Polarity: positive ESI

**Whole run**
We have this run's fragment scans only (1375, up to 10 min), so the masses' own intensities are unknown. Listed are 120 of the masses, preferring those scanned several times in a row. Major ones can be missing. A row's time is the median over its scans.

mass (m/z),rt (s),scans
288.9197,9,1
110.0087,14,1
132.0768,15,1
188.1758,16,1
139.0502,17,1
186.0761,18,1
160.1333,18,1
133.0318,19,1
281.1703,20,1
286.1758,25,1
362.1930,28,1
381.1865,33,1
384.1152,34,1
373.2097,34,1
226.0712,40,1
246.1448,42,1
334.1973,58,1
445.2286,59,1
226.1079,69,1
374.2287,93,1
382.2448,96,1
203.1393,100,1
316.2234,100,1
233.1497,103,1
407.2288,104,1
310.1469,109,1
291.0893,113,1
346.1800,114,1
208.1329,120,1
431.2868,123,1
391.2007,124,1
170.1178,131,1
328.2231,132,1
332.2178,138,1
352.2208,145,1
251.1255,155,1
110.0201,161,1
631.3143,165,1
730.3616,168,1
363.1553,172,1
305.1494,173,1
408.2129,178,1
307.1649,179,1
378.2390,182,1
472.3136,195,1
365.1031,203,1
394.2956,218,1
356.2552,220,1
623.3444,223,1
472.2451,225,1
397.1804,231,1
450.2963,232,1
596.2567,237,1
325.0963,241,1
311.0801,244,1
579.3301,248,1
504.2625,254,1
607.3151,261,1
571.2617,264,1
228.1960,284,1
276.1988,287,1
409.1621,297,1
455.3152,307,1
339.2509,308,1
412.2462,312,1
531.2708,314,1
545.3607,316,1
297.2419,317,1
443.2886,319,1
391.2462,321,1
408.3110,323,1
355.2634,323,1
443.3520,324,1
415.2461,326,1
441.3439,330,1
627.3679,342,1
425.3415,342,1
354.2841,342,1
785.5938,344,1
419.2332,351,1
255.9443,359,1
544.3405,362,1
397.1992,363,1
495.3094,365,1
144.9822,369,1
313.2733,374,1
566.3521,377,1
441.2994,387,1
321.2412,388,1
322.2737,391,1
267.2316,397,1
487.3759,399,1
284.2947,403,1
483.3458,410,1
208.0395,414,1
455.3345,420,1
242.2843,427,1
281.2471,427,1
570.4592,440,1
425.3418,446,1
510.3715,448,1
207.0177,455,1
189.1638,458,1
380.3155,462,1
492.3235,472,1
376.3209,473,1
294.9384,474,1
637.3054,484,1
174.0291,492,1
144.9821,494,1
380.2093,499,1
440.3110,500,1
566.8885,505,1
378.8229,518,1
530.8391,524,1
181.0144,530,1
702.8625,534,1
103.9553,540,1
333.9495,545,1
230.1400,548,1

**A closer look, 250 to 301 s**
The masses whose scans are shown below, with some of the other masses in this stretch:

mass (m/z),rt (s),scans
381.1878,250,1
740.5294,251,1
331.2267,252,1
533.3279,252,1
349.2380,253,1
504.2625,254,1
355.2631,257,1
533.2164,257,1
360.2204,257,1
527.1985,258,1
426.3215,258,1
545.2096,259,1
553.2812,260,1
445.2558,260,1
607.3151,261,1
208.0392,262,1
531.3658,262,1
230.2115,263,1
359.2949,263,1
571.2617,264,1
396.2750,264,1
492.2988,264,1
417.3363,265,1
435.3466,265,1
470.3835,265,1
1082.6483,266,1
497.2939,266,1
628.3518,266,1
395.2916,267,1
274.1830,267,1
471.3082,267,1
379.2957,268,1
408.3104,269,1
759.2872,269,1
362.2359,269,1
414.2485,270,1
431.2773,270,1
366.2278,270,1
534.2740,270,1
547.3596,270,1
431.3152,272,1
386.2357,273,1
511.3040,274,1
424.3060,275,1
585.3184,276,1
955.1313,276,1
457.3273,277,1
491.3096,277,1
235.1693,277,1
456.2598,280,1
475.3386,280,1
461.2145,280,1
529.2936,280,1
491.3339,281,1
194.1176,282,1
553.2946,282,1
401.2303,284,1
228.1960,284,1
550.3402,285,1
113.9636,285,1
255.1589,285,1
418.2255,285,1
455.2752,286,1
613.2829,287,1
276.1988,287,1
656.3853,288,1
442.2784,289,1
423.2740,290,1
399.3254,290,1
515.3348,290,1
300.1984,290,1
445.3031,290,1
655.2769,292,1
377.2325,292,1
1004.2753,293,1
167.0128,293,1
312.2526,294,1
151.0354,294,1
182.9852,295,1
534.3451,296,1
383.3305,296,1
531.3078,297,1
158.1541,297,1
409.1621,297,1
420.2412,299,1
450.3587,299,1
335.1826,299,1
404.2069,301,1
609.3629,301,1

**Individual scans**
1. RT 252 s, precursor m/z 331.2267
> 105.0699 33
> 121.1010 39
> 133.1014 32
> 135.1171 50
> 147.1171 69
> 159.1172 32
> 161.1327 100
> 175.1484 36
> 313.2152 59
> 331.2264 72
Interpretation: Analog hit: Androsterone | CC12CCC3C(CCC4CC(O)CCC43C)C1CCC2=O | [M+H-H2O]+ | delta +58.0055 | +C2H2O2. 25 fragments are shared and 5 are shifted. That gives C21H31O3+. The link is tentative.
Peaks:
105.0699 = C8H9+
121.1010 = C9H13+
133.1014 = C10H13+
135.1171 = C10H15+
147.1171 = C11H15+
159.1172 = C12H15+
161.1327 = C12H17+
175.1484 = C13H19+
313.2152 = C21H29O2+ (loss of H2O)
331.2264 = C21H31O3+ precursor

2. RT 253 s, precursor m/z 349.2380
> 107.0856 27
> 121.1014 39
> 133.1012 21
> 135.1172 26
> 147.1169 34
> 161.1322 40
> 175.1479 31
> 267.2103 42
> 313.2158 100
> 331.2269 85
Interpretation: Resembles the [M+H-H2O]+ spectrum of aphidicolin (CC1(CO)C(O)CCC2(C)C1CCC1CC3CC12CCC3(O)CO, m/z 321.2424); the precursor differs by +CO. (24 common, 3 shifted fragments) That gives C21H33O4+. The formula is firmer than the structure.
Peaks:
107.0856 = C8H11+
121.1014 = C9H13+
133.1012 = C10H13+
135.1172 = C10H15+
147.1169 = C11H15+
161.1322 = C12H17+
175.1479 = C13H19+
267.2103 = C20H27+
313.2158 = C21H29O2+ (loss of 2 H2O)
331.2269 = C21H31O3+ (loss of H2O)

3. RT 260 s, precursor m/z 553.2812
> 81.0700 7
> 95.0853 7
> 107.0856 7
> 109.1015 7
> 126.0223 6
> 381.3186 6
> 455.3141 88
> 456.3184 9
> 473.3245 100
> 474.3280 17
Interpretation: Likely formula C27H46O8S ([M+Na]+, ion C27H46NaO8S+). (p = 0.96). Class: Steroids and steroid derivatives.
Peaks:
81.0700 = C6H9+
95.0853 = C7H11+
107.0856 = C8H11+
109.1015 = C8H13+
381.3186 = C24H45OS+
455.3141 = C27H44NaO4+ (loss of H2O4S)
473.3245 = C27H46NaO5+ (loss of SO3)

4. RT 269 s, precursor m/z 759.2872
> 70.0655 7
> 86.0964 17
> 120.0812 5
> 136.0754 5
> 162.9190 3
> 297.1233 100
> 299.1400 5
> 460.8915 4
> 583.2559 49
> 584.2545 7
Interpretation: Tentative composition C39H43N4O12+. (p = 0.75). Class: Tetrapyrroles and derivatives.
Peaks:
70.0655 = C4H8N+
86.0964 = C5H12N+
120.0812 = C8H10N+
136.0754 = C8H10NO+
297.1233 = C17H17N2O3+
299.1400 = C17H19N2O3+
583.2559 = C33H35N4O6+
584.2545 = C37H34N3O4+

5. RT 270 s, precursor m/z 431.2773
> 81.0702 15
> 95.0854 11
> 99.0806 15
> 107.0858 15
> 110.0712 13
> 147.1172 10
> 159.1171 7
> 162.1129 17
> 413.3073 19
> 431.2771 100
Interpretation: Likely formula C24H40O5 ([M+Na]+, ion C24H40NaO5+). (p = 0.78). Class: Steroids and steroid derivatives.
Peaks:
81.0702 = C6H9+
95.0854 = C7H11+
99.0806 = C6H11O+
107.0858 = C8H11+
147.1172 = C11H15+
159.1171 = C12H15+
431.2771 = C24H40NaO5+ precursor
Candidates for C24H40O5 [M+Na]+, with the chance of each:
cholic acid, CC(CCC(=O)O)C1CCC2C3C(O)CC4CC(O)CCC4(C)C3CC(O)C12C, p=21%
CC(C(=O)OCCO)C1CCC2C3C(O)CC4CC(O)CCC4(C)C3CCC12C, p=5%
3alpha,11beta,12beta-Trihydroxy-5beta-cholan-24-oic Acid, CC(CCC(=O)O)C1CCC2C3CCC4CC(O)CCC4(C)C3C(O)C(O)C12C, p=4%
6a,12a-Dihydroxylithocholic acid, CC(CCC(=O)O)C1CCC2C3CC(O)C4CC(O)CCC4(C)C3CC(O)C12C, p=4%
1,3,12-Trihydroxycholan-24-oic acid, CC(CCC(=O)O)C1CCC2C3CCC4CC(O)CC(O)C4(C)C3CC(O)C12C, p=3%
not listed, p=63%

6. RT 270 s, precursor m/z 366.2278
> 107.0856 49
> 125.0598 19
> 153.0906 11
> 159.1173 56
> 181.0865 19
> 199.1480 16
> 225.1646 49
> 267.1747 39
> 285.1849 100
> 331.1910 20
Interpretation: Likely formula C20H28O5 ([M+NH4]+, ion C20H32NO5+). (p = 0.95).
Peaks:
107.0856 = C8H11+
125.0598 = C7H9O2+
153.0906 = C9H13O2+
159.1173 = C12H15+
181.0865 = C10H13O3+
199.1480 = C15H19+
225.1646 = C17H21+
267.1747 = C19H23O+
285.1849 = C19H25O2+
331.1910 = C20H27O4+ (loss of H2O + NH3)

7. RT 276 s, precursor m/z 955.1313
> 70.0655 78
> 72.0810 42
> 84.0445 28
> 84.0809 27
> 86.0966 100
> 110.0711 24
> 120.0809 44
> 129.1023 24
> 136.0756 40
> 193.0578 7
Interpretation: By mass alone: 129.1023 C6H13N2O+, 120.0809 C8H10N+, 110.0711 C5H8N3+, 86.0966 C5H12N+, 84.0809 C5H10N+, 84.0445 C4H6NO+, 72.0810 C4H10N+, 70.0655 C4H8N+. Possible markers: 120.0809 (phenylalanine immonium), 110.0711 (histidine immonium), 86.0966 (leucine or isoleucine immonium).

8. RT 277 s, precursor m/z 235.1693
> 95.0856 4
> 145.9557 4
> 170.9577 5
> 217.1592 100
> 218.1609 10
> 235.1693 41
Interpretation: Likely formula C15H22O2 ([M+H]+, ion C15H23O2+). (p = 0.80).
Peaks:
95.0856 = C7H11+
217.1592 = C15H21O+ (loss of H2O)
235.1693 = C15H23O2+ precursor

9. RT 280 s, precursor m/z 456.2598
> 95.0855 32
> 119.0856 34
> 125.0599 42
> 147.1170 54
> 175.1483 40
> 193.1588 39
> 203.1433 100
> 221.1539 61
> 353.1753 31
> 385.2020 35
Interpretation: Likely formula C23H34O8 ([M+NH4]+, ion C23H38NO8+). (p = 0.99).
Peaks:
95.0855 = C7H11+
119.0856 = C9H11+
125.0599 = C7H9O2+
147.1170 = C11H15+
175.1483 = C13H19+
193.1588 = C13H21O+
203.1433 = C14H19O+
221.1539 = C14H21O2+
353.1753 = C22H25O4+
385.2020 = C23H29O5+

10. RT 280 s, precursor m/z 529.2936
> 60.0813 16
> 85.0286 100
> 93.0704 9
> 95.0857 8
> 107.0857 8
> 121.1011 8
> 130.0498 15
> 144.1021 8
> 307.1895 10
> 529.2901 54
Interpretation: By mass alone: 144.1021 C7H14NO2+, 130.0498 C5H8NO3+, 121.1011 C9H13+, 107.0857 C8H11+, 95.0857 C7H11+, 93.0704 C7H9+, 85.0286 C4H5O2+, 60.0813 C3H10N+. Possible markers: 85.0286 (the acylcarnitine marker). Ranked ion formulas (unconfirmed): C26H45N2O7S+ 0.50.

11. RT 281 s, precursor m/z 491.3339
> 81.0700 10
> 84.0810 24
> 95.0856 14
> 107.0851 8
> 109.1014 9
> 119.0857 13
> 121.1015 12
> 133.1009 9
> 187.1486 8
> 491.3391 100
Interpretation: By mass alone: 133.1009 C10H13+, 121.1015 C9H13+, 119.0857 C9H11+, 109.1014 C8H13+, 107.0851 C8H11+, 95.0856 C7H11+, 84.0810 C5H10N+, 81.0700 C6H9+. Possible markers: 84.0810 (lysine or pipecolate immonium).

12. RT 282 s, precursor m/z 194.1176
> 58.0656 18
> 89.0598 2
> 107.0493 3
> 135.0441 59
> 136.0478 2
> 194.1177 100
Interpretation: [M]+ of C11H16NO2; best candidate, uncertain: (4-carboxyphenyl)methyl-trimethylazanium, C[N+](C)(C)Cc1ccc(C(=O)O)cc1. (p = 0.58).
Peaks:
58.0656 = C3H8N+
107.0493 = C7H7O+ (loss of C4H9NO)
135.0441 = C8H7O2+ (loss of C3H9N)
194.1177 = C11H16NO2+ precursor
Candidates for C11H16NO2 [M]+, with the chance of each:
(4-carboxyphenyl)methyl-trimethylazanium, C[N+](C)(C)Cc1ccc(C(=O)O)cc1, p=58%
(3-carboxyphenyl)methyl-trimethylazanium, C[N+](C)(C)Cc1cccc(C(=O)O)c1, p=6%
not listed, p=36%

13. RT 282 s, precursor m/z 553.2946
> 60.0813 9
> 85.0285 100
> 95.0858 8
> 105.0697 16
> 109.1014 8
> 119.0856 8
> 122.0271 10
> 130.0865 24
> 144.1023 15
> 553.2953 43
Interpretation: Ranked ion formulas (unconfirmed): C28H45N2O7S+ 0.50. If C28H45N2O7S+: fragment formulas: 144.1023 C7H14NO2+, 130.0865 C6H12NO2+, 122.0271 C3H8NO2S+, 119.0856 C9H11+, 109.1014 C8H13+, 105.0697 C8H9+, 95.0858 C7H11+, 85.0285 C4H5O2+, 60.0813 C3H10N+.

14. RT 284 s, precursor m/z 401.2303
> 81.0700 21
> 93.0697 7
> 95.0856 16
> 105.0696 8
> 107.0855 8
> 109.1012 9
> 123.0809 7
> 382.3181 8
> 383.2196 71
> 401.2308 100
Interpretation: Likely formula C22H34O5 ([M+Na]+, ion C22H34NaO5+). (p = 0.95).
Peaks:
81.0700 = C6H9+
93.0697 = C7H9+
95.0856 = C7H11+
105.0696 = C8H9+
107.0855 = C8H11+
109.1012 = C8H13+
123.0809 = C8H11O+
383.2196 = C22H32NaO4+ (loss of H2O)
401.2308 = C22H34NaO5+ precursor

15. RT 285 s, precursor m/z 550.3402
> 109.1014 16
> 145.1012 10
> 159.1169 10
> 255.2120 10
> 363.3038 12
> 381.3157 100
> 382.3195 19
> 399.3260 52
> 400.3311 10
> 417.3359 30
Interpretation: Likely formula C27H48O8S ([M+NH4]+, ion C27H52NO8S+).

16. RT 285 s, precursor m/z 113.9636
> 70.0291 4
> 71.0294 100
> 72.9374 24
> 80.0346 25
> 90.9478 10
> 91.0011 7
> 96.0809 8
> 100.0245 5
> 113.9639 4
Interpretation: Reads as iron adduct ion (FeC2H4NO+). This scan alone may not settle the call. (p = 0.95)

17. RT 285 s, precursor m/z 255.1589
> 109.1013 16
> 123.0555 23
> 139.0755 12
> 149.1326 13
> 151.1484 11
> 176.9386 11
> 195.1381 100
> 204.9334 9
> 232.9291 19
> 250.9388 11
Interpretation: Likely formula C14H22O4 ([M+H]+, ion C14H23O4+). (p = 0.89).
Peaks:
109.1013 = C8H13+
139.0755 = C8H11O2+
149.1326 = C11H17+
151.1484 = C11H19+
195.1381 = C12H19O2+ (loss of C2H4O2)

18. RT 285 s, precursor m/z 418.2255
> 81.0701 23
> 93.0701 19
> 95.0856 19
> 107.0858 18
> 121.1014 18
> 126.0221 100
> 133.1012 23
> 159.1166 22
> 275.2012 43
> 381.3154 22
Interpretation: Tentative composition C20H36NO6S+. (p = 0.69).
Peaks:
81.0701 = C6H9+
93.0701 = C7H9+
95.0856 = C7H11+
107.0858 = C8H11+
121.1014 = C9H13+
126.0221 = C2H8NO3S+
133.1012 = C10H13+
159.1166 = C12H15+
275.2012 = C18H27O2+

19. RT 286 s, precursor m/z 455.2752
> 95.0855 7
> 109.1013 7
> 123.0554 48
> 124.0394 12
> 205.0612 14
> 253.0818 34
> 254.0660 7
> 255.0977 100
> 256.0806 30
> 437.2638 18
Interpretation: Tentative composition C23H39N2O7+. (p = 0.78).
Peaks:
95.0855 = C7H11+
109.1013 = C8H13+
123.0554 = C6H7N2O+
124.0394 = C6H6NO2+
205.0612 = C10H9N2O3+
253.0818 = C11H13N2O5+
254.0660 = C11H12NO6+
255.0977 = C11H15N2O5+
256.0806 = C11H14NO6+
437.2638 = C23H37N2O6+ (loss of H2O)

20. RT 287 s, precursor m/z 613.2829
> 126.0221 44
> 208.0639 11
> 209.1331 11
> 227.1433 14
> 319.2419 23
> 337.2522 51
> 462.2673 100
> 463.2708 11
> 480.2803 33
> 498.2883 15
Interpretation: Tentatively 3-Sulfocholyltaurine, CC(CCC(=O)NCCS(=O)(=O)O)C1CCC2C3C(O)CC4CC(OS(=O)(=O)O)CCC4(C)C3CC(O)C12C or a related isomer (C26H45NO10S2, [M+NH4]+). (p = 0.52). Class: Steroids and steroid derivatives.
Peaks:
126.0221 = C2H8NO3S+
208.0639 = C7H14NO4S+
209.1331 = C16H17+
227.1433 = C16H19O+
Candidates for C26H45NO10S2 [M+NH4]+, with the chance of each:
3-Sulfocholyltaurine, CC(CCC(=O)NCCS(=O)(=O)O)C1CCC2C3C(O)CC4CC(OS(=O)(=O)O)CCC4(C)C3CC(O)C12C, p=28%
CC(CCC(=O)NCCS(=O)(=O)O)C1CCC2C3C(OS(=O)(=O)O)CC4CC(O)CCC4(C)C3CC(O)C12C, p=14%
CC(CCC(=O)NCCS(=O)(=O)O)C1CCC2C3C(O)CC4CC(O)CCC4(C)C3CC(OS(=O)(=O)O)C12C (in silico), p=3%
not listed, p=55%

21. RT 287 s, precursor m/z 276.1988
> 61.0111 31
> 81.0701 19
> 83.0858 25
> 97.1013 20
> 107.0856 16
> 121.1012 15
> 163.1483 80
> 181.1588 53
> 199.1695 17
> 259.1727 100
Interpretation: Precursor loses NH3 to 259.1727. Ranked ion formulas (unconfirmed): C14H30NO2S+ 0.85. The first would be C14H29NO2S as [M+H]+. If C14H30NO2S+: fragment formulas: 259.1727 C14H27O2S+, 199.1695 C12H23O2+, 181.1588 C12H21O+, 163.1483 C12H19+, 121.1012 C9H13+, 107.0856 C8H11+, 97.1013 C7H13+, 83.0858 C6H11+, 81.0701 C6H9+, 61.0111 C2H5S+.

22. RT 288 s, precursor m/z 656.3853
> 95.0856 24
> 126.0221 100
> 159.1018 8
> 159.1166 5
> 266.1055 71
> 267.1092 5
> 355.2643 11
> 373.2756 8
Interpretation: The ion is C34H58NO9S+. (p = 0.97). Class: Steroids and steroid derivatives.
Peaks:
95.0856 = C7H11+
126.0221 = C2H8NO3S+
159.1018 = C8H15O3+
159.1166 = C12H15+
266.1055 = C10H20NO5S+
355.2643 = C24H35O2+
373.2756 = C24H37O3+

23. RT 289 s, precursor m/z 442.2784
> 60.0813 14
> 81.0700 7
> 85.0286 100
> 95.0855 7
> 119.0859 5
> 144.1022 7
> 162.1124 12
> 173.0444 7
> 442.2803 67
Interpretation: By mass alone: 144.1022 C7H14NO2+, 95.0855 C7H11+, 85.0286 C4H5O2+, 81.0700 C6H9+, 60.0813 C3H10N+. Possible markers: 85.0286 (the acylcarnitine marker). Ranked ion formulas (unconfirmed): C23H40NO7+ 0.29.

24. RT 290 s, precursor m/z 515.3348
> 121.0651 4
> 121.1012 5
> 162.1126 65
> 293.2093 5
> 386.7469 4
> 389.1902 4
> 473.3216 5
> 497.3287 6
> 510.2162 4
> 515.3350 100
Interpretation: Tentative composition C26H47N2O8+. This scan alone may not settle the call. (p = 0.68).
Peaks:
121.0651 = C8H9O+
121.1012 = C9H13+
162.1126 = C7H16NO3+
473.3216 = C24H45N2O7+ (loss of C2H2O)
515.3350 = C26H47N2O8+ precursor

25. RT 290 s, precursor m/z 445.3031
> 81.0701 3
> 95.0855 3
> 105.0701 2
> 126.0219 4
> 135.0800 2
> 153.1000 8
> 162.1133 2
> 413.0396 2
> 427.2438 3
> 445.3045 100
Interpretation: By mass alone: 162.1133 C7H16NO3+, 105.0701 C8H9+, 95.0855 C7H11+, 81.0701 C6H9+.

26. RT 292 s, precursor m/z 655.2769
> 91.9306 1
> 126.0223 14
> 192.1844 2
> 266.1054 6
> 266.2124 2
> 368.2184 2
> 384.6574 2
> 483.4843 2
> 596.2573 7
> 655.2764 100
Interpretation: Tentative composition C36H39N4O8+. This scan alone may not settle the call. (p = 0.77).
Peaks:
266.1054 = C16H14N2O2+•
266.2124 = C16H28NO2+
368.2184 = C18H30N3O5+
655.2764 = C36H39N4O8+ precursor

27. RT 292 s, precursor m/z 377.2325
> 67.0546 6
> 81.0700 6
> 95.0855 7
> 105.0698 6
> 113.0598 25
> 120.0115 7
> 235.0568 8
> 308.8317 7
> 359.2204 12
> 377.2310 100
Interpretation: Tentative composition C22H33O5+. (p = 0.84).
Peaks:
67.0546 = C5H7+
81.0700 = C6H9+
95.0855 = C7H11+
105.0698 = C8H9+
113.0598 = C6H9O2+
359.2204 = C22H31O4+ (loss of H2O)
377.2310 = C22H33O5+ precursor
Candidates for C22H32O5 [M+H]+, with the chance of each:
CCOC1C=C(CCC2(C)C(C)CCC3(C)C(C(=O)O)=CCCC32)C(=O)O1, p=12%
CC12CCC(=O)C(O)=C1CCC1C2CCC2(C)C1CCC2(O)CCC(=O)O, p=4%
not listed, p=84%

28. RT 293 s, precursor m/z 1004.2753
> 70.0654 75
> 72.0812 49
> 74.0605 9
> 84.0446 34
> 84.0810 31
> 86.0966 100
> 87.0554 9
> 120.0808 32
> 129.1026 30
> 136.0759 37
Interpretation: By mass alone: 136.0759 C8H10NO+, 129.1026 C6H13N2O+, 120.0808 C8H10N+, 87.0554 C3H7N2O+, 86.0966 C5H12N+, 84.0810 C5H10N+, 84.0446 C4H6NO+, 74.0605 C3H8NO+, 72.0812 C4H10N+, 70.0654 C4H8N+. Possible markers: 136.0759 (tyrosine immonium), 120.0808 (phenylalanine immonium), 86.0966 (leucine or isoleucine immonium).

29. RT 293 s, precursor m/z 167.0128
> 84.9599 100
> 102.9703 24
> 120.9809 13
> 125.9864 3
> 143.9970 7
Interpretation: Reads as inorganic or metal-containing ion. (p = 0.80)

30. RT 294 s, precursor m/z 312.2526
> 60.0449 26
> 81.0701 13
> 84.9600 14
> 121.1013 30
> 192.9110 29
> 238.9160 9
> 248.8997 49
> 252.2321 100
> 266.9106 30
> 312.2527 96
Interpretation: Precursor loses C2H4O2 to 252.2321. By mass alone: 121.1013 C9H13+, 81.0701 C6H9+, 60.0449 C2H6NO+.

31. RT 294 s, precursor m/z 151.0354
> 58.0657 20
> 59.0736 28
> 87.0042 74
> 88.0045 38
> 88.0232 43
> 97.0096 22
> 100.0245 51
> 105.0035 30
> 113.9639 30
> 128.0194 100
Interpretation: Reads as magnesium adduct ion (MgC5H7N2O2+). (p = 0.64)

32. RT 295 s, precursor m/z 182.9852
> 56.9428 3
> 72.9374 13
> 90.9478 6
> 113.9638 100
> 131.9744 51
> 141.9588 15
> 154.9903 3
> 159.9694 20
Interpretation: Reads as inorganic or metal-containing ion. (p = 0.80)

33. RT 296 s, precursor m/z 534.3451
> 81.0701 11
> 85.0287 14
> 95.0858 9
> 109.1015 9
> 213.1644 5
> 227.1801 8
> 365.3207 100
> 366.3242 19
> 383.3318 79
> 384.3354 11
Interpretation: By mass alone: 109.1015 C8H13+, 95.0858 C7H11+, 85.0287 C4H5O2+, 81.0701 C6H9+.

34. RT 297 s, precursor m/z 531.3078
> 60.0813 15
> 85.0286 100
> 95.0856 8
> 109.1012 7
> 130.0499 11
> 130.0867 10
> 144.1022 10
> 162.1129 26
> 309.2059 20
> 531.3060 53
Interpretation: By mass alone: 162.1129 C7H16NO3+, 144.1022 C7H14NO2+, 130.0867 C6H12NO2+, 130.0499 C5H8NO3+, 109.1012 C8H13+, 95.0856 C7H11+, 85.0286 C4H5O2+, 60.0813 C3H10N+. Possible markers: 85.0286 (the acylcarnitine marker). Ranked ion formulas (unconfirmed): C29H43N2O7+ 0.24.

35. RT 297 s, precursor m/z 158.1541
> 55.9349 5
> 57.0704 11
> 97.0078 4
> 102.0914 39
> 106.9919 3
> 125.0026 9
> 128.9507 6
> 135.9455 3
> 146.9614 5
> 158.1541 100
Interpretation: Likely formula C9H19NO ([M+H]+, ion C9H20NO+). (p = 0.89).
Peaks:
57.0704 = C4H9+
102.0914 = C5H12NO+ (loss of C4H8)
158.1541 = C9H20NO+ precursor
Candidates for C9H19NO [M+H]+, with the chance of each:
3-methyl-N-(2-methylpropyl)butanamide, CC(C)CNC(=O)CC(C)C, p=6%
N-(2-methylpropyl)pentanamide, CCCCC(=O)NCC(C)C, p=6%
N,N-dibutylformamide, CCCCN(C=O)CCCC, p=5%
not listed, p=83%

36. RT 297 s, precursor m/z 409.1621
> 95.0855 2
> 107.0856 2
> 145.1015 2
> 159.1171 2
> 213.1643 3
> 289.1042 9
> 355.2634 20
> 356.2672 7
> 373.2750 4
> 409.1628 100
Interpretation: Tentative composition C22H26NaO6+.

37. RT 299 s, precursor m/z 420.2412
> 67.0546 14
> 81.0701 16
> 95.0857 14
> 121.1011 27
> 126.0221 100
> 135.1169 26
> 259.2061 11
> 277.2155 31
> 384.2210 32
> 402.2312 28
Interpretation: Likely formula C20H37NO6S ([M+H]+, ion C20H38NO6S+). (p = 0.83).
Peaks:
67.0546 = C5H7+
81.0701 = C6H9+
95.0857 = C7H11+
121.1011 = C9H13+
126.0221 = C2H8NO3S+
135.1169 = C10H15+
259.2061 = C18H27O+
277.2155 = C18H29O2+
384.2210 = C20H34NO4S+ (loss of 2 H2O)
402.2312 = C20H36NO5S+ (loss of H2O)

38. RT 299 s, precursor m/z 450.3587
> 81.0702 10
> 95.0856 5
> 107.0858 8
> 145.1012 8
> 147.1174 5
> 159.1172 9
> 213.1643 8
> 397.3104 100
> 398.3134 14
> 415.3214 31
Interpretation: Likely formula C27H44O4 ([M+NH4]+, ion C27H48NO4+). (p = 0.88). Class: Steroids and steroid derivatives.
Peaks:
81.0702 = C6H9+
95.0856 = C7H11+
107.0858 = C8H11+
145.1012 = C11H13+
147.1174 = C11H15+
159.1172 = C12H15+
213.1643 = C16H21+
397.3104 = C27H41O2+ (loss of 2 H2O + NH3)
415.3214 = C27H43O3+ (loss of H2O + NH3)
Candidates for C27H44O4 [M+NH4]+, with the chance of each:
3beta,7alpha-Dihydroxy-5-cholestenoate, CC(CCCC(C)C1CCC2C3C(O)C=C4CC(O)CCC4(C)C3CCC12C)C(=O)O, p=17%
CC(CCCC(C)C1CCC2C3=CCC4CC(O)CCC4(C)C3CC(O)C21C)C(=O)O (in silico), p=3%
not listed, p=80%

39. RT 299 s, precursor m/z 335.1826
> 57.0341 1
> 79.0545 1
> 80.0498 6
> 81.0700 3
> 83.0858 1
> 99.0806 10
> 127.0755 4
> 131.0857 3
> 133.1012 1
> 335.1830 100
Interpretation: Likely formula C17H28O5 ([M+Na]+, ion C17H28NaO5+). This ion alone may not settle the call. (p = 0.88).
Peaks:
57.0341 = C3H5O+
79.0545 = C6H7+
81.0700 = C6H9+
83.0858 = C6H11+
99.0806 = C6H11O+
127.0755 = C7H11O2+
131.0857 = C10H11+
133.1012 = C10H13+
335.1830 = C17H28NaO5+ precursor

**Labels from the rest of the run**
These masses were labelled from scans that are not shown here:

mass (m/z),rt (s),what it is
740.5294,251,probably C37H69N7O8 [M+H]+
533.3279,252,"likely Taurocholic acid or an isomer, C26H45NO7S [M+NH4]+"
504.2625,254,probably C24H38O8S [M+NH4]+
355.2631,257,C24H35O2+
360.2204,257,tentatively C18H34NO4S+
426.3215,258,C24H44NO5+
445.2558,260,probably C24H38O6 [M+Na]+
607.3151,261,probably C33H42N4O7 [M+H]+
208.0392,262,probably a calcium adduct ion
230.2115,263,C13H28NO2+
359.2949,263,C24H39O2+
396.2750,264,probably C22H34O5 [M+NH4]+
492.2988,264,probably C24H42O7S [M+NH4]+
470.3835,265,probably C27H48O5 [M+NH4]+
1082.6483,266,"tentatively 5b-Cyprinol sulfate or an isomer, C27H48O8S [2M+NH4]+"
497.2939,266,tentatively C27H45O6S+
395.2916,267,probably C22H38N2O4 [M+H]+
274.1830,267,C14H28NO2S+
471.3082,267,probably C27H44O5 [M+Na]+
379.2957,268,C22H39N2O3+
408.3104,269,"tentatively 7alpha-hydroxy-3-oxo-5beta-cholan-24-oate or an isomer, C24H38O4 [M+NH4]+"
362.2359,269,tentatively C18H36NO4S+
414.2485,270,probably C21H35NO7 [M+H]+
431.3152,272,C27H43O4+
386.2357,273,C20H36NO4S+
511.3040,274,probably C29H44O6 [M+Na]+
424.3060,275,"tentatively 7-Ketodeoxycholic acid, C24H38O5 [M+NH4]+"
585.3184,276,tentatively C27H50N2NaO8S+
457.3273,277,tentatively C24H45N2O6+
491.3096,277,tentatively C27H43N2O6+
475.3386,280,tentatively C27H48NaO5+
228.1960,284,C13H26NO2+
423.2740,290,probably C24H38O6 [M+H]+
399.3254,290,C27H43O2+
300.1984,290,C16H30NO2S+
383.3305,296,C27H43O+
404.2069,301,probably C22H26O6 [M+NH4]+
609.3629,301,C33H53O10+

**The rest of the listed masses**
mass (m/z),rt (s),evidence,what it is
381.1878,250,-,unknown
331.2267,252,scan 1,C21H31O3+
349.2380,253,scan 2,C21H33O4+
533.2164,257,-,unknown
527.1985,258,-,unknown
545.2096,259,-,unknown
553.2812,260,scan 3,probably C27H46O8S [M+Na]+
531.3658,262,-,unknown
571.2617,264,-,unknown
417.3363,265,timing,probably [M+H-2H2O]+ of the molecule that gives 470.3835 (C27H48O5)
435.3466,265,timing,probably [M+H-H2O]+ of the molecule that gives 470.3835 (C27H48O5)
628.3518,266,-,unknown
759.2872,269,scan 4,tentatively C39H43N4O12+
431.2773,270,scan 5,probably C24H40O5 [M+Na]+
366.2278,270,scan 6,probably C20H28O5 [M+NH4]+
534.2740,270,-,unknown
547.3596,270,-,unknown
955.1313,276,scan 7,unknown
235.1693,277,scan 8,probably C15H22O2 [M+H]+
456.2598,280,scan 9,probably C23H34O8 [M+NH4]+
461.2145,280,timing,probably [M+Na]+ of the molecule that gives 456.2598 (C23H34O8)
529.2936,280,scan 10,unknown
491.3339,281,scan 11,unknown
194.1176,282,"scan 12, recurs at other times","tentatively (4-carboxyphenyl)methyl-trimethylazanium, C11H16NO2 [M]+, usually a lab contaminant (perhaps background, or a peak's tail)"
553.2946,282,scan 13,unknown
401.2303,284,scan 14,probably C22H34O5 [M+Na]+
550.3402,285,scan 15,probably C27H48O8S [M+NH4]+
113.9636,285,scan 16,probably an iron adduct ion
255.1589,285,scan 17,probably C14H22O4 [M+H]+
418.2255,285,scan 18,tentatively C20H36NO6S+
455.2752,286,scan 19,tentatively C23H39N2O7+
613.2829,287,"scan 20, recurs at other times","tentatively 3-Sulfocholyltaurine or an isomer, C26H45NO10S2 [M+NH4]+ (perhaps background, or a peak's tail)"
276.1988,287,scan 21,unknown
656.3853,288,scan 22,C34H58NO9S+
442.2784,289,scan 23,unknown
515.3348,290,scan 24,tentatively C26H47N2O8+
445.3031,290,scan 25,unknown
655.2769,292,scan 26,tentatively C36H39N4O8+
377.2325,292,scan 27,tentatively C22H33O5+
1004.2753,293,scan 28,unknown
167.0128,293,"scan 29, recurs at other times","probably an inorganic or metal-containing ion (perhaps background, or a peak's tail)"
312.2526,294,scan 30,unknown
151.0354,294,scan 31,probably a magnesium adduct ion
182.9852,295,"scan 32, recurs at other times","probably an inorganic or metal-containing ion (perhaps background, or a peak's tail)"
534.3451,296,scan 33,unknown
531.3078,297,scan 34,unknown
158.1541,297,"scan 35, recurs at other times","probably C9H19NO [M+H]+ (perhaps background, or a peak's tail)"
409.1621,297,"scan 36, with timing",probably [M+Na]+ of the molecule that gives 404.2069 (C22H26O6)
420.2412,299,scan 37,probably C20H37NO6S [M+H]+
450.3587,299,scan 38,probably C27H44O4 [M+NH4]+
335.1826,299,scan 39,probably C17H28O5 [M+Na]+

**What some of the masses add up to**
- At 265 s, 3 masses probably come from one molecule, C27H48O5: 470.3835 [M+NH4]+, 435.3466 [M+H-H2O]+ and 417.3363 [M+H-2H2O]+.
- At 280 s, 2 masses probably come from one molecule, C23H34O8: 456.2598 [M+NH4]+ and 461.2145 [M+Na]+.
- At 301 s, 2 masses probably come from one molecule, C22H26O6: 404.2069 [M+NH4]+ and 409.1621 [M+Na]+.